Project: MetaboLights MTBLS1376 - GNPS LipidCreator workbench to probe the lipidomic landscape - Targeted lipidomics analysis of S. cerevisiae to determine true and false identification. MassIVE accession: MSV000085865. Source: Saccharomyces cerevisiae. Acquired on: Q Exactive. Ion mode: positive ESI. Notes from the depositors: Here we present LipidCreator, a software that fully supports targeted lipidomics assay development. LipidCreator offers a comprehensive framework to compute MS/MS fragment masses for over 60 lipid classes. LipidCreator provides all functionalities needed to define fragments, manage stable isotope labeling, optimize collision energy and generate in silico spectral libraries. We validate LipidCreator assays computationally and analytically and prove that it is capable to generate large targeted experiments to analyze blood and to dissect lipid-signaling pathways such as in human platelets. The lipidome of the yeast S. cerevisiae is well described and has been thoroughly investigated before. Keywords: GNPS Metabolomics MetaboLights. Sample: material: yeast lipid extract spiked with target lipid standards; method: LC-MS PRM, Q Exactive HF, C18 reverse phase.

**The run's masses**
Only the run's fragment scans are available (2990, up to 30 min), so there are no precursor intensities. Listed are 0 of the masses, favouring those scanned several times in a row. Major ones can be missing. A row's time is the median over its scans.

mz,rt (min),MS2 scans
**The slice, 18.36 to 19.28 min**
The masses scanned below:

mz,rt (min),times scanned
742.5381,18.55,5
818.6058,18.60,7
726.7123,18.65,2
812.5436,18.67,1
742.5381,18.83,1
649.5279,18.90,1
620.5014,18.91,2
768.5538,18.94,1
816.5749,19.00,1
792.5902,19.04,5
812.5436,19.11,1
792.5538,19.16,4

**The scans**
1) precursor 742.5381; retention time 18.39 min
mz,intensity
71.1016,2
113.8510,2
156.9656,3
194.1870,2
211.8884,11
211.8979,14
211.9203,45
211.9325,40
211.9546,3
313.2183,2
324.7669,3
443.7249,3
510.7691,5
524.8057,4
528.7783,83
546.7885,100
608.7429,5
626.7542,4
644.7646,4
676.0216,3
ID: Tentative composition C41H77NO8P+. This spectrum alone may not be enough to confirm it. Much of the strong signal is not assigned to this ion.

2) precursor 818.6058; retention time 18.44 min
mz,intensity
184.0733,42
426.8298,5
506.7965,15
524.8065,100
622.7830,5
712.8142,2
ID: Tentative composition C48H85NO7P+. This spectrum alone may not be enough to confirm it. Much of the strong signal is not assigned to this ion.

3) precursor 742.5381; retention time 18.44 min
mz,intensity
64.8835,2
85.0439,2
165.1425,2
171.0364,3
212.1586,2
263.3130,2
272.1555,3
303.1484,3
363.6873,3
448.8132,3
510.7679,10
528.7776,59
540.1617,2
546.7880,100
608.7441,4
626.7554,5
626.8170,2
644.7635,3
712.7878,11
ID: Tentative composition C41H77NO8P+. This spectrum alone may not be enough to confirm it. Much of the strong signal is not assigned to this ion.

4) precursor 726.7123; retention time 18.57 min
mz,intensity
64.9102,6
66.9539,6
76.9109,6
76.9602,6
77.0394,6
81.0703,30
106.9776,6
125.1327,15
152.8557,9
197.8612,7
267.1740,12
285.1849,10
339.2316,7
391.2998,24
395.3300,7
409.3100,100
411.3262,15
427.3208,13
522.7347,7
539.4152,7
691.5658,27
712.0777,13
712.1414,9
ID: Small ions: 125.1327 C9H17+, 81.0703 C6H9+.

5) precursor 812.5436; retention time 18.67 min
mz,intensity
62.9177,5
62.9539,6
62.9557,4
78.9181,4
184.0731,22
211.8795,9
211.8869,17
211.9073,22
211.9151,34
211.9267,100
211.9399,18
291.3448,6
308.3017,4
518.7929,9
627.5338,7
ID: Tentative composition C44H79NO10P+. This scan alone may not settle the call. Much of the strong signal is not assigned to this ion.

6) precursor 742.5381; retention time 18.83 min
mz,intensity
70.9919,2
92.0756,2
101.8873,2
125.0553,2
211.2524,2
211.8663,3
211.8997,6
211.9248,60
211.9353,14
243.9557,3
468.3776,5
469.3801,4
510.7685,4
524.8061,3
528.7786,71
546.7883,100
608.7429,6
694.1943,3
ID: Tentative composition C41H77NO8P+. This spectrum alone may not be enough to confirm it. Much of the strong signal is not assigned to this ion.

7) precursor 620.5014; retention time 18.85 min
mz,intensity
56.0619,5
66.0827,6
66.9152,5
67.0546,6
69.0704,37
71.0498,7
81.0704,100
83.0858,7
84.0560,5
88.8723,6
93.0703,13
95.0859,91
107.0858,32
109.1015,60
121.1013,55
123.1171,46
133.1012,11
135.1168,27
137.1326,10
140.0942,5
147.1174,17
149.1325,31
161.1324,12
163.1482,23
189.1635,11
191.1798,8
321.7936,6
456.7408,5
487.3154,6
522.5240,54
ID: Mass differences fit H3PO4 to 522.5240. Ion C34H71NO6P+, likely [M+H]+ of C34H70NO6P; structure open. Class: Sphingolipids. This scan alone may not settle the call.

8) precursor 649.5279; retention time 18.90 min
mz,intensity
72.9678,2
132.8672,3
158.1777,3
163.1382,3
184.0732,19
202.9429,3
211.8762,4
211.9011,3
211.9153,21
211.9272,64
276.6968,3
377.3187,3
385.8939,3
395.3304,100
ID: Tentative composition C35H74N2O6P+.

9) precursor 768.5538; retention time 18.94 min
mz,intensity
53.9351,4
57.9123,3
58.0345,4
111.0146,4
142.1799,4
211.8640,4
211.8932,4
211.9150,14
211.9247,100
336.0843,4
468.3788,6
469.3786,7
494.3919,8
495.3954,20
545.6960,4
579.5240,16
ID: Assigned product ions: 495.3954 C30H56O3P+, 336.0843 C12H19NO8P+. Tentative composition C43H79NO8P+. Much of the strong signal is not assigned to this ion.

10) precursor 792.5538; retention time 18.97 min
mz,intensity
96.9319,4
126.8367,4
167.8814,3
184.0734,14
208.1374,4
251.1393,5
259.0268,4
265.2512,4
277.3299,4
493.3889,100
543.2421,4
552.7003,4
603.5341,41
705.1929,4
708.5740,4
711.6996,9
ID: Fragments: 603.5341 C39H71O4+, 493.3889 C30H53O5+, 184.0734 C5H15NO4P+. Tentative composition C45H79NO8P+.

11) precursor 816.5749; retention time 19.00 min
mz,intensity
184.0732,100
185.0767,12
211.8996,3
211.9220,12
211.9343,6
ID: Tentatively the lipid PC 36:3;O2 (C44H82NO10P, [M+H]+).

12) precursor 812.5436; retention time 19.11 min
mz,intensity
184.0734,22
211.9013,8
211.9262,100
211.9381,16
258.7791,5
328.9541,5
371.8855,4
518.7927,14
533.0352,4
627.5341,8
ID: Peaks explained: 627.5341 C41H71O4+, 184.0734 C5H15NO4P+. Tentative composition C44H79NO10P+. Much of the strong signal is not assigned to this ion.

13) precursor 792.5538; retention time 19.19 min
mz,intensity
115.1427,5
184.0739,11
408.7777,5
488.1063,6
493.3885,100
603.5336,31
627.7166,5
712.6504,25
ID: Fragments: 603.5336 C39H71O4+, 493.3885 C30H53O5+. Tentative composition C45H79NO8P+.

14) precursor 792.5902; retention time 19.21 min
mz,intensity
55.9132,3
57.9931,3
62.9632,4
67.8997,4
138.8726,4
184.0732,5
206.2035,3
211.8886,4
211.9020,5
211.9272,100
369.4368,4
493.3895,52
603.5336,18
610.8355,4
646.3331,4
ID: Assigned ions: 603.5336 C39H71O4+, 184.0732 C5H15NO4P+. Tentative composition C46H83NO7P+. Much of the strong signal is not assigned to this ion.

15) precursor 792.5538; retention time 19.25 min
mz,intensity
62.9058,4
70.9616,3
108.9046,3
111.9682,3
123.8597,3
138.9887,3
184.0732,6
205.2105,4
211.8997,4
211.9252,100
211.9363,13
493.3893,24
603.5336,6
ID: Assigned ions: 603.5336 C39H71O4+, 493.3893 C30H53O5+, 184.0732 C5H15NO4P+. Tentative composition C45H79NO8P+. Much of the strong signal is not assigned to this ion.

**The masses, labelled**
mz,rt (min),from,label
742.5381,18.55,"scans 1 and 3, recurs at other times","tentatively C41H77NO8P+ (the spectrum may be mixed) (perhaps background, or a peak's tail)"
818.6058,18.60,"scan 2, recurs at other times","tentatively C48H85NO7P+ (the spectrum may be mixed) (perhaps background, or a peak's tail)"
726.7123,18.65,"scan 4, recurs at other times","unassigned (perhaps background, or a peak's tail)"
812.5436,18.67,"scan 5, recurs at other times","tentatively C44H79NO10P+ (the spectrum may be mixed) (perhaps background, or a peak's tail)"
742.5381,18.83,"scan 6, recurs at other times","tentatively C41H77NO8P+ (the spectrum may be mixed) (perhaps background, or a peak's tail)"
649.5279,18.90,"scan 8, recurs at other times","tentatively C35H74N2O6P+ (perhaps background, or a peak's tail)"
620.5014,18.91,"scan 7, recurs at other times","probably C34H70NO6P [M+H]+ (perhaps background, or a peak's tail)"
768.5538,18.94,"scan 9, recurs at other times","tentatively C43H79NO8P+ (the spectrum may be mixed) (perhaps background, or a peak's tail)"
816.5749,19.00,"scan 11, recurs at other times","tentatively PC 36:3;O2, C44H82NO10P [M+H]+ (perhaps background, or a peak's tail)"
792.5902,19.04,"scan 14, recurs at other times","tentatively C46H83NO7P+ (the spectrum may be mixed) (perhaps background, or a peak's tail)"
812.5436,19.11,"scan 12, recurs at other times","tentatively C44H79NO10P+ (the spectrum may be mixed) (perhaps background, or a peak's tail)"
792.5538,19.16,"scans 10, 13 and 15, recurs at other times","tentatively C45H79NO8P+ (perhaps background, or a peak's tail)"